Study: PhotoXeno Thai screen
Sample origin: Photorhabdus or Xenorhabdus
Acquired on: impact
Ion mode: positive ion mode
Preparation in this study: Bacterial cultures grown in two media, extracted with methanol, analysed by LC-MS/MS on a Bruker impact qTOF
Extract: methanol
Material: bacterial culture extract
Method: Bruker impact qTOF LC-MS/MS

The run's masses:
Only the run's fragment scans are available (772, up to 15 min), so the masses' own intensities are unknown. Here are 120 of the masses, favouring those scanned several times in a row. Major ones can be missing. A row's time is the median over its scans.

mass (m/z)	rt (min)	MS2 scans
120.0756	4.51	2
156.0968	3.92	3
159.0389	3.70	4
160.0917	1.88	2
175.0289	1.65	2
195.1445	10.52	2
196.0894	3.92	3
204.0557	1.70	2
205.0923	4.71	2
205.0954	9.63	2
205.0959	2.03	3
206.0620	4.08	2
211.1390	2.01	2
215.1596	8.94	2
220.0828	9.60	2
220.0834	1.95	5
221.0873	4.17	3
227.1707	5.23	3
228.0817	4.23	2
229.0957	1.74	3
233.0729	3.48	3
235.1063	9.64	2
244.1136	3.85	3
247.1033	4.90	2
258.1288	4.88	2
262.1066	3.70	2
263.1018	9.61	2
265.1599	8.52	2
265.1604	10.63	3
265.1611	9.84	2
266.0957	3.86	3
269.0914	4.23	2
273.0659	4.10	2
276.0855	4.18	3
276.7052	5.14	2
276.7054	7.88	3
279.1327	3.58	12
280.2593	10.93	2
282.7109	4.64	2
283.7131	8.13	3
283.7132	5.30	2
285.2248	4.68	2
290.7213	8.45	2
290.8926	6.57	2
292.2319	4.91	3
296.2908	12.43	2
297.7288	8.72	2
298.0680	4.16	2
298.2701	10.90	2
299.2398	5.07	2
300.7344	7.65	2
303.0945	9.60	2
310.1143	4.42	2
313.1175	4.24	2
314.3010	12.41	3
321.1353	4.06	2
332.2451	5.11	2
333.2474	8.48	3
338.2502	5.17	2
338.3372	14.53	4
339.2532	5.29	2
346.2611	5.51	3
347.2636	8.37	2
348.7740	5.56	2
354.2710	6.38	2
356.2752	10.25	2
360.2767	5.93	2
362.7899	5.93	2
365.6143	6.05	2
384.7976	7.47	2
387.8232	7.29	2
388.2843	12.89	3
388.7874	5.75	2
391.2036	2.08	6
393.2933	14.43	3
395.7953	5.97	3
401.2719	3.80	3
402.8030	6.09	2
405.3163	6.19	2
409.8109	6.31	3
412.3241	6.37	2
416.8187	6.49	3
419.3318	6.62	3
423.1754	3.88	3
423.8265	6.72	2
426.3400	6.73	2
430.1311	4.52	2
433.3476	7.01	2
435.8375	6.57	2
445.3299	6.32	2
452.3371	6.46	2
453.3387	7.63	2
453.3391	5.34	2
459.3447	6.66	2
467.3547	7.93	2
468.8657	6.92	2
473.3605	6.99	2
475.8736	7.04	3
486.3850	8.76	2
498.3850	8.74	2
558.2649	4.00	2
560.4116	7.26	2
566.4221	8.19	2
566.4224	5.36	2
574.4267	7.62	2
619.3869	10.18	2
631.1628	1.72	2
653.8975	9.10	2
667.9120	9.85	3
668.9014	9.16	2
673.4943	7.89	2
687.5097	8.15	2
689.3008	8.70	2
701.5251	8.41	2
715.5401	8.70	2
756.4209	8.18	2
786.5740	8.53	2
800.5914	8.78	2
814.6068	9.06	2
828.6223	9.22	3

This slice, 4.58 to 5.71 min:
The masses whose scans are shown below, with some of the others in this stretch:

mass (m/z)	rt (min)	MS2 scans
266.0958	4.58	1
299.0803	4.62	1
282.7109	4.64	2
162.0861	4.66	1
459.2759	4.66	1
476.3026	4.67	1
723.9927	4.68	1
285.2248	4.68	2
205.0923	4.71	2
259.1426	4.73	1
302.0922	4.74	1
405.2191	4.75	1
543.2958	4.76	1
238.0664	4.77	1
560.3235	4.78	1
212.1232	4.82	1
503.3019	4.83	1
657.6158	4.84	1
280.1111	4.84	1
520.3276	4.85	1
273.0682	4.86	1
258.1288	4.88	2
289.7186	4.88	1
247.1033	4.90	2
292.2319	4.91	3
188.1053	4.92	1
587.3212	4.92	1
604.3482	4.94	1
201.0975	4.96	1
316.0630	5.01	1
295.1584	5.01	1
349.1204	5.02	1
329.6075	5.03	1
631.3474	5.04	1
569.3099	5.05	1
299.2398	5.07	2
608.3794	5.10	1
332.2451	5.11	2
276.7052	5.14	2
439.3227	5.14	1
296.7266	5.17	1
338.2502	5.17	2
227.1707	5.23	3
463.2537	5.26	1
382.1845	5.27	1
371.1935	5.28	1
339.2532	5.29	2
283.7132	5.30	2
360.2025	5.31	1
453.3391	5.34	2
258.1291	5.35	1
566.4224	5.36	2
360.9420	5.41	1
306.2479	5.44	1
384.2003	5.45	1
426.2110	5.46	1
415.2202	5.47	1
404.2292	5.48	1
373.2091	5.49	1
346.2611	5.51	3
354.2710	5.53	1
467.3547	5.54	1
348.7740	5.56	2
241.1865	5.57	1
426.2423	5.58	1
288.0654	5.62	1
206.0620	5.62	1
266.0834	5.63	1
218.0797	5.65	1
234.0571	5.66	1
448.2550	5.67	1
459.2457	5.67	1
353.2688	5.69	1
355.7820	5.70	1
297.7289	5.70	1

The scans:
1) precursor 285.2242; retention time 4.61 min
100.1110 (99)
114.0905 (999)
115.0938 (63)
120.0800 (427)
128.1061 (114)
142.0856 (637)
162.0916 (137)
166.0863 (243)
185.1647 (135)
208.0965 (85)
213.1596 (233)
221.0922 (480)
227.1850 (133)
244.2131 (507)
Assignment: By mass alone: 100.1110 C6H14N+.

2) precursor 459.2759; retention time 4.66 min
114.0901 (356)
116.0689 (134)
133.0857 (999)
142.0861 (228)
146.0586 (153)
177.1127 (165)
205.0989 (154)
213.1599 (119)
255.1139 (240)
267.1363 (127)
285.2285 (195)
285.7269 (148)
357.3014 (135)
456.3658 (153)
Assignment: Ion formula C20H43O11+; adduct and structure open. This scan alone may not settle the call.

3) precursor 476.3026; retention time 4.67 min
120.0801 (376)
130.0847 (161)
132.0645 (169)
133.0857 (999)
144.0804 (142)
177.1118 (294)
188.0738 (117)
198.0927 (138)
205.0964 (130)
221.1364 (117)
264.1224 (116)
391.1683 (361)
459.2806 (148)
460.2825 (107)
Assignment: Tentative composition C20H46NO11+.
Assigned peaks:
459.2806 = C20H43O11+ loss of NH3
221.1364 = C10H21O5+
177.1118 = C8H17O4+
133.0857 = C6H13O3+

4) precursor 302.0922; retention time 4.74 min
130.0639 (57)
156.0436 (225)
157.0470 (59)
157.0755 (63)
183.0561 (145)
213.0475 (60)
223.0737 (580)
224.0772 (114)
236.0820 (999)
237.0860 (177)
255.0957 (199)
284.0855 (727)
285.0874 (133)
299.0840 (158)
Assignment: Ranked ion formulas (unconfirmed): C15H16N3O2S+ 0.12.

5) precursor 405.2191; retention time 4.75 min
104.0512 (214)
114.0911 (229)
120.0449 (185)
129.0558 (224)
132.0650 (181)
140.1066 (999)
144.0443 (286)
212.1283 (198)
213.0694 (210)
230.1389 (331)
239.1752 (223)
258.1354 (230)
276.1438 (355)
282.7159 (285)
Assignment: Ranked ion formulas (unconfirmed): C18H33N2O8+ 0.18; C22H33N2O3S+ 0.08.

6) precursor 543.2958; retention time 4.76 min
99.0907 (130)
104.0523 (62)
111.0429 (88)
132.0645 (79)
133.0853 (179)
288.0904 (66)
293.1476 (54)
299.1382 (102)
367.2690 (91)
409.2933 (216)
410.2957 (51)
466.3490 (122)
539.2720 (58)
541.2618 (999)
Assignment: Tentative composition C24H47O13+. This scan alone may not settle the call. Some main peaks are unassigned, so the spectrum may be mixed.

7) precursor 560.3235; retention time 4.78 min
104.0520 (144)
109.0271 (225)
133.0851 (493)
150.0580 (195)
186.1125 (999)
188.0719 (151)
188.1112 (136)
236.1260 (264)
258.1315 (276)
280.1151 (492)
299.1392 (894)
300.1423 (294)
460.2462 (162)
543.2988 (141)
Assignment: Losses from the precursor: NH3 to 543.2988. Ranked ion formulas (unconfirmed): C28H50NO8S+ 0.22.

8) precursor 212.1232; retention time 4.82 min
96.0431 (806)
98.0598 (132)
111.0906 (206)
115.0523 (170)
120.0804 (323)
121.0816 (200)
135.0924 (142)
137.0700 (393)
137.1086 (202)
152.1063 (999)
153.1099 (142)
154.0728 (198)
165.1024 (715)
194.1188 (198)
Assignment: No confident match or formula.

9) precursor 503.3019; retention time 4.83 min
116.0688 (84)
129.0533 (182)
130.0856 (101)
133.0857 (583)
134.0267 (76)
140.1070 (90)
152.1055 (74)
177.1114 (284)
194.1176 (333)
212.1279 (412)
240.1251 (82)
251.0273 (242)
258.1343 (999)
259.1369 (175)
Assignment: Ion formula C22H47O12+; adduct and structure open. This scan alone may not settle the call. Some main peaks are unassigned, so the spectrum may be mixed.

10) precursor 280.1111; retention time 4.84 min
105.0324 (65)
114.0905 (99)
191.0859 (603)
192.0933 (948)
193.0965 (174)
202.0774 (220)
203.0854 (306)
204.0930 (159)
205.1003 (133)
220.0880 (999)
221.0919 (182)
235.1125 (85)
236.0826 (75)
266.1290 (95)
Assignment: Tentative composition C12H19NNaO5+. Another ion of the same compound would help confirm this. Some main peaks are unassigned, so the spectrum may be mixed.

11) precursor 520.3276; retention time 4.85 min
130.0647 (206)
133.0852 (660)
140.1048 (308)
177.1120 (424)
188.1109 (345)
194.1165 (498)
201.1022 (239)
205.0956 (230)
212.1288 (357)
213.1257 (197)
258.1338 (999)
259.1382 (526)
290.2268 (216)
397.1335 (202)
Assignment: Tentative composition C22H50NO12+. This scan alone may not settle the call.
Assigned peaks:
258.1338 = C12H20NO5+
213.1257 = C15H17O+
212.1288 = C11H18NO3+
194.1165 = C11H16NO2+
177.1120 = C8H17O4+
133.0852 = C6H13O3+

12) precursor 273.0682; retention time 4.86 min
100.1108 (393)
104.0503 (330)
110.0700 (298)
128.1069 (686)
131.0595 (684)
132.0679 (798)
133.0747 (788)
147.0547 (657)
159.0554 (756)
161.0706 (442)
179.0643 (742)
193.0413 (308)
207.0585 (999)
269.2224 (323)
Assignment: Tentative composition C14H13N2O2S+.
Assigned peaks:
207.0585 = C10H11N2OS+ loss of C4H2O
193.0413 = C9H9N2OS+ loss of C5H4O
161.0706 = C9H9N2O+ loss of C5H4OS
159.0554 = C9H7N2O+ loss of C5H6OS
147.0547 = C8H7N2O+ loss of C6H6OS
133.0747 = C8H9N2+ loss of C6H4O2S
131.0595 = C8H7N2+ loss of C6H6O2S

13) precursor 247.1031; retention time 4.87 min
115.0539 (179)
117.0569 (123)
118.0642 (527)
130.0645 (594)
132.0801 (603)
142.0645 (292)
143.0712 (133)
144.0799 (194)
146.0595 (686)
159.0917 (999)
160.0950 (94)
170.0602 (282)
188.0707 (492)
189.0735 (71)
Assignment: Tentatively N-Acetyltryptophan, CC(=O)NC(Cc1c[nH]c2ccccc12)C(=O)O or a related isomer (C13H14N2O3, [M+H]+).
Assigned peaks:
188.0707 = C11H10NO2+ loss of C2H5NO
170.0602 = C11H8NO+ loss of C2H7NO2
159.0917 = C10H11N2+ loss of C3H4O3
146.0595 = C9H8NO+ loss of C4H7NO2
144.0799 = C10H10N+ loss of C3H5NO3
143.0712 = C7H11O3+ loss of C6H4N2
142.0645 = C10H8N+ loss of C3H7NO3
132.0801 = C9H10N+ loss of C4H5NO3
130.0645 = C9H8N+ loss of C4H7NO3
118.0642 = C8H8N+ loss of C5H7NO3
115.0539 = C9H7+ loss of C4H8N2O3

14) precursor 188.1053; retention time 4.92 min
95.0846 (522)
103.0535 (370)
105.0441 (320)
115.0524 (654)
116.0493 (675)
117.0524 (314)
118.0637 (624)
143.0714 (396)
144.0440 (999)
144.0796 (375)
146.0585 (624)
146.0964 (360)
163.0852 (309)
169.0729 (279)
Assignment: Losses from the precursor: C2H2O to 146.0964, C3H6 to 146.0585. Ranked ion formulas (unconfirmed): C12H14NO+ 0.78. If C12H14NO+: fragment formulas: 146.0964 C10H12N+, 146.0585 C9H8NO+, 144.0796 C10H10N+, 144.0440 C9H6NO+, 118.0637 C8H8N+, 116.0493 C8H6N+, 115.0524 C9H7+, 103.0535 C8H7+, 95.0846 C7H11+.

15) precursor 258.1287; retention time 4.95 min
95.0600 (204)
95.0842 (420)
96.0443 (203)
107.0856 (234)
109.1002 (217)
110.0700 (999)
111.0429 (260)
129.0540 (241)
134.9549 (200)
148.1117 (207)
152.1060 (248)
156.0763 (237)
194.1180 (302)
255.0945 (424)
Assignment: Tentative composition C12H20NO5+. This scan alone may not settle the call.
Assigned peaks:
194.1180 = C11H16NO2+ loss of CH2O2 + H2O
152.1060 = C9H14NO+ loss of C3H6O4
148.1117 = C10H14N+ loss of C2H6O5
129.0540 = C6H9O3+ loss of C6H11NO2
111.0429 = C6H7O2+ loss of C6H13NO3
109.1002 = C8H13+ loss of C4H7NO5
107.0856 = C8H11+ loss of C4H9NO5
96.0443 = C5H6NO+ loss of C7H14O4
95.0842 = C7H11+ loss of C5H9NO5

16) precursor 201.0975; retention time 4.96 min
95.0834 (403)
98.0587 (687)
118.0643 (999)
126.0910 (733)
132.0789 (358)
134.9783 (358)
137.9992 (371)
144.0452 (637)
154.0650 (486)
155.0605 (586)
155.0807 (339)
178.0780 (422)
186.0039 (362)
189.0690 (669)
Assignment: Not annotated.

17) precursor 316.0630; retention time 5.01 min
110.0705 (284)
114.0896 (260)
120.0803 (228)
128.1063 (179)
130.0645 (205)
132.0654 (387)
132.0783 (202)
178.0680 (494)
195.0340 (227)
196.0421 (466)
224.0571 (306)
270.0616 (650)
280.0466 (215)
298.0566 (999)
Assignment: Ranked ion formulas (unconfirmed): C12H14NO9+ 0.45.

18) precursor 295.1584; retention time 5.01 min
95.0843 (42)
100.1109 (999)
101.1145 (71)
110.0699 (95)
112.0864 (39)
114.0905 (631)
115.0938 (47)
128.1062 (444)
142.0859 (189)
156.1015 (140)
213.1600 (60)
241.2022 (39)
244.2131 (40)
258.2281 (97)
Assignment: By mass alone: 100.1109 C6H14N+. Ranked ion formulas (unconfirmed): C10H23N4O6+ 0.11.

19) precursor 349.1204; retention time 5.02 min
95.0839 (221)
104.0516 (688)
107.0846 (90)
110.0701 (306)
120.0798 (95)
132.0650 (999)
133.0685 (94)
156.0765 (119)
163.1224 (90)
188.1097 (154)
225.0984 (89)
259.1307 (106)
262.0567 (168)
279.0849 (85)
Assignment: Ranked ion formulas (unconfirmed): C17H21N2O4S+ 0.53. Top candidate: [M+H]+ of C17H20N2O4S. If C17H21N2O4S+: fragments: 259.1307 C16H19O3+, 163.1224 C10H15N2+, 132.0650 C5H10NO3+, 120.0798 C8H10N+, 107.0846 C8H11+, 104.0516 C4H10NS+, 95.0839 C7H11+.

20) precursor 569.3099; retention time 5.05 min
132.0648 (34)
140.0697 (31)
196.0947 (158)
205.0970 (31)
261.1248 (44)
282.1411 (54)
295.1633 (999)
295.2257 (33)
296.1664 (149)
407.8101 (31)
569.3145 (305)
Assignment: Tentatively dodecaethylene glycol, OCCOCCOCCOCCOCCOCCOCCOCCOCCOCCOCCOCCO (C24H50O13, [M+Na]+). Another ion of the same compound would help confirm this.

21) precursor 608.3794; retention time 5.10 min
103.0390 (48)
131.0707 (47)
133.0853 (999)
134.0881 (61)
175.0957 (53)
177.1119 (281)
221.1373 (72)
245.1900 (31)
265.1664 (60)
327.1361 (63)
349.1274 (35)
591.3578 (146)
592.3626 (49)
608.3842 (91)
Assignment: Likely HO-PEG13-OH, OCCOCCOCCOCCOCCOCCOCCOCCOCCOCCOCCOCCOCCO (C26H54O14, [M+NH4]+). Class: Organooxygen compounds.
Chance of each structure for C26H54O14 [M+NH4]+:
HO-PEG13-OH, OCCOCCOCCOCCOCCOCCOCCOCCOCCOCCOCCOCCOCCO (71%)
none of these (29%)
Assigned peaks:
608.3842 = C26H58NO14+ (precursor)
591.3578 = C26H55O14+ loss of NH3
221.1373 = C10H21O5+
177.1119 = C8H17O4+
175.0957 = C8H15O4+
133.0853 = C6H13O3+
131.0707 = C6H11O3+
103.0390 = C4H7O3+

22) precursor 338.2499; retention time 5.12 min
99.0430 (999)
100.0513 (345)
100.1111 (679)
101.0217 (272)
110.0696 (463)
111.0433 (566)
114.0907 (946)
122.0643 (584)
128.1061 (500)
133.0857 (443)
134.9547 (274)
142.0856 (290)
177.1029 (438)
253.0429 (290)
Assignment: By mass alone: 100.1111 C6H14N+. Ranked ion formulas (unconfirmed): C16H36NO6+ 0.14.

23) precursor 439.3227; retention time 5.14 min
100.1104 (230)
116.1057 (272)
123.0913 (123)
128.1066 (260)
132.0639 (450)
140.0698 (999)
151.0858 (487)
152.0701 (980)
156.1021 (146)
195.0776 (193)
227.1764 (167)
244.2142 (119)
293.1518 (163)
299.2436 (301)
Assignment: By mass alone: 132.0639 C5H10NO3+, 100.1104 C6H14N+.

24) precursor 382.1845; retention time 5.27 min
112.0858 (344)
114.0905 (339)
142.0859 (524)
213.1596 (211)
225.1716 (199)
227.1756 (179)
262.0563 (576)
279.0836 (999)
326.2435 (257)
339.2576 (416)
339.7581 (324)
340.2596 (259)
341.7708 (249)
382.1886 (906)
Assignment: Tentative composition C19H28NO7+. This scan alone may not settle the call.

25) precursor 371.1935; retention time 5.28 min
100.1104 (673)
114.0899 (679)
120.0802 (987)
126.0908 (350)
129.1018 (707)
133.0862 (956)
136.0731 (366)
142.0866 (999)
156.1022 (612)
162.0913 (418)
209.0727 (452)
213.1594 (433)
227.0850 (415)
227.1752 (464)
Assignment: By mass alone: 100.1104 C6H14N+. Ranked ion formulas (unconfirmed): C21H27N2O4+ 0.39.

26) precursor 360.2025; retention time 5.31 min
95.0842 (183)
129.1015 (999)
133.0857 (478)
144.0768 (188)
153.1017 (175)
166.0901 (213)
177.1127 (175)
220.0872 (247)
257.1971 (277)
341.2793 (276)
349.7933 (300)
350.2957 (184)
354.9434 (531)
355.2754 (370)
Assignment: Unassigned.

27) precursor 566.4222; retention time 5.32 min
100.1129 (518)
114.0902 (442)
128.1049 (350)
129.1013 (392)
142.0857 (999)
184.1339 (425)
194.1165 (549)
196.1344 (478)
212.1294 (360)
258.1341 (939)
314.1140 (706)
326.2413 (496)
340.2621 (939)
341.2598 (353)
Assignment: By mass alone: 100.1129 C6H14N+.

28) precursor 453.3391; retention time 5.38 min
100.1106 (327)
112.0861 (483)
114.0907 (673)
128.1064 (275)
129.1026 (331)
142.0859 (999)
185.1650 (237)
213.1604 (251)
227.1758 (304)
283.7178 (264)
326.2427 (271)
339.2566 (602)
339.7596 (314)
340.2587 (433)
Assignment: By mass alone: 100.1106 C6H14N+.

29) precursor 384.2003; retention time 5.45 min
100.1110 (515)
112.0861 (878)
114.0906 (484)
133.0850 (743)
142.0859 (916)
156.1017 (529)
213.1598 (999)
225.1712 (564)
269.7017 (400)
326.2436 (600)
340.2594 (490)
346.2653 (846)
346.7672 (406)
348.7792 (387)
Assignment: By mass alone: 100.1110 C6H14N+.

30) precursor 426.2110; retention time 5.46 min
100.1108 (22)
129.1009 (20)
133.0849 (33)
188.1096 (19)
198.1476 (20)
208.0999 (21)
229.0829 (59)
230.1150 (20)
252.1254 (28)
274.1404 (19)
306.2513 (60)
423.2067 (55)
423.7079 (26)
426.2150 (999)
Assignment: By mass alone: 100.1108 C6H14N+.

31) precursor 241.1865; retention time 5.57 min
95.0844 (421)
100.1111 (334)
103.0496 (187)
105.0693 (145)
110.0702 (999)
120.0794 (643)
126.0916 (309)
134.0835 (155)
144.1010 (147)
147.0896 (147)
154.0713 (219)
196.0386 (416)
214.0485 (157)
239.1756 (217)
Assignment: By mass alone: 100.1111 C6H14N+.

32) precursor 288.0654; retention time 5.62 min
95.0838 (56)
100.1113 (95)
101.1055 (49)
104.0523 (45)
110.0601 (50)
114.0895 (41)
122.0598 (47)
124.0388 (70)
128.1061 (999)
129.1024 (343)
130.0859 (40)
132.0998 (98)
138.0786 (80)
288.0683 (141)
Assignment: No confident match or formula.

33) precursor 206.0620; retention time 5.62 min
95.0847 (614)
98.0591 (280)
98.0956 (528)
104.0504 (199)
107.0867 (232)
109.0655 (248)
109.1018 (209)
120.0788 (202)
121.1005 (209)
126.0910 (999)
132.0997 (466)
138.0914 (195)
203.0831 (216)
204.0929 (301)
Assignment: Ranked ion formulas (unconfirmed): C11H12NOS+ 0.62. Top candidate: [M+H]+ of C11H11NOS. If C11H12NOS+: assigned ions: 120.0788 C8H10N+, 109.0655 C7H9O+, 107.0867 C8H11+, 98.0591 C5H8NO+.

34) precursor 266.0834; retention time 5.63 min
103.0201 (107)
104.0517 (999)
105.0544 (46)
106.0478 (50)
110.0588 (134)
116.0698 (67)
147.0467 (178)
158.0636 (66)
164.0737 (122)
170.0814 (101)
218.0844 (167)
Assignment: Ranked ion formulas (unconfirmed): C13H16NO3S+ 0.80. Top candidate: [M+H]+ of C13H15NO3S. If C13H16NO3S+: fragment formulas: 170.0814 C8H12NO3+, 158.0636 C7H12NOS+, 147.0467 C6H11O2S+, 116.0698 C5H10NO2+, 110.0588 C6H8NO+, 106.0478 C3H8NO3+, 104.0517 C4H10NS+, 103.0201 C4H7OS+.

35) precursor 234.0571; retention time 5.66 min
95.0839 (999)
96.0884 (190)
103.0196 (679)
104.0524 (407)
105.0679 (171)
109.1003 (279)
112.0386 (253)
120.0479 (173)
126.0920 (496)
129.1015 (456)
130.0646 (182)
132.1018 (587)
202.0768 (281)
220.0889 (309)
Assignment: Unknown.

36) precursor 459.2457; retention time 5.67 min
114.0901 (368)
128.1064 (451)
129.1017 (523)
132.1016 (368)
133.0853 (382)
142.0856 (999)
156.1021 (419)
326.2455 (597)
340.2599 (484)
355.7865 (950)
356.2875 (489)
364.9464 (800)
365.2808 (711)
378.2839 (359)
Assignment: No annotation.

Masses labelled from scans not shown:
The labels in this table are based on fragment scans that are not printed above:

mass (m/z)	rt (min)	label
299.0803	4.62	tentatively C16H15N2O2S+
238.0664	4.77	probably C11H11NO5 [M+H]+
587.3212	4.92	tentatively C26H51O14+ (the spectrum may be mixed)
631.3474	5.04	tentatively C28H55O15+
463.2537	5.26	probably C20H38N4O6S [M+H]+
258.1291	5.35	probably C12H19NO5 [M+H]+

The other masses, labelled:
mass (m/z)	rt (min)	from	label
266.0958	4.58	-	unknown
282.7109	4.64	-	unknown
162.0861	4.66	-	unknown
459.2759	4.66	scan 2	probably C20H43O11+
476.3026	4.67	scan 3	tentatively C20H46NO11+
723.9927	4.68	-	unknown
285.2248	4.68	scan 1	unknown
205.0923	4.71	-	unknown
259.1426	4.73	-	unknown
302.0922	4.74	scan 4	unknown
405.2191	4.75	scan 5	unknown
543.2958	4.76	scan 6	tentatively C24H47O13+ (the spectrum may be mixed)
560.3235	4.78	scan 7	unknown
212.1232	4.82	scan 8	unknown
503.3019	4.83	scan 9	probably C22H47O12+ (the spectrum may be mixed)
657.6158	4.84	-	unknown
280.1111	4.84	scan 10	tentatively C12H19NNaO5+ (the spectrum may be mixed)
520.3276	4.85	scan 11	tentatively C22H50NO12+
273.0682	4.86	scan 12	tentatively C14H13N2O2S+
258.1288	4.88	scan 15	tentatively C12H20NO5+
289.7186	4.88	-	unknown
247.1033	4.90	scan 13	tentatively N-Acetyltryptophan or an isomer, C13H14N2O3 [M+H]+
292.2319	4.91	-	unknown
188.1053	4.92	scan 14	unknown
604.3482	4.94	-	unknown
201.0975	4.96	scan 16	unknown
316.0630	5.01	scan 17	unknown
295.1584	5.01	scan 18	unknown
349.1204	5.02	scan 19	unknown
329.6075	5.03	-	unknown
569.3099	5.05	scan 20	tentatively dodecaethylene glycol, C24H50O13 [M+Na]+, usually a lab contaminant
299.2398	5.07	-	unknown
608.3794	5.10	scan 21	likely HO-PEG13-OH, C26H54O14 [M+NH4]+, usually a lab contaminant
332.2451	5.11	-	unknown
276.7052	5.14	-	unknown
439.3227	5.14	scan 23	unknown
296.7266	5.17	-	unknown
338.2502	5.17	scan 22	unknown
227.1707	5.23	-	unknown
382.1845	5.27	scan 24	tentatively C19H28NO7+
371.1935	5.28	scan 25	unknown
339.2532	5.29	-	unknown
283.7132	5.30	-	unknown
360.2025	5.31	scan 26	unknown
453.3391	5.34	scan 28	unknown
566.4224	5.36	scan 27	unknown
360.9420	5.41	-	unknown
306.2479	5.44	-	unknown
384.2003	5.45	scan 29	unknown
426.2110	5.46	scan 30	unknown
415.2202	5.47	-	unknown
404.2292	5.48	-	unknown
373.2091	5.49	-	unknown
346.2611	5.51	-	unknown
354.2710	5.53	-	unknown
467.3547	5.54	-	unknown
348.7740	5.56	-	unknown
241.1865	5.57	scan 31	unknown
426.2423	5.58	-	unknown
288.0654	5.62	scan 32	unknown
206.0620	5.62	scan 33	unknown
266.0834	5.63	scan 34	unknown
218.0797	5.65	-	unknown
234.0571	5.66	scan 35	unknown
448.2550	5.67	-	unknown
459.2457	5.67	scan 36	unknown
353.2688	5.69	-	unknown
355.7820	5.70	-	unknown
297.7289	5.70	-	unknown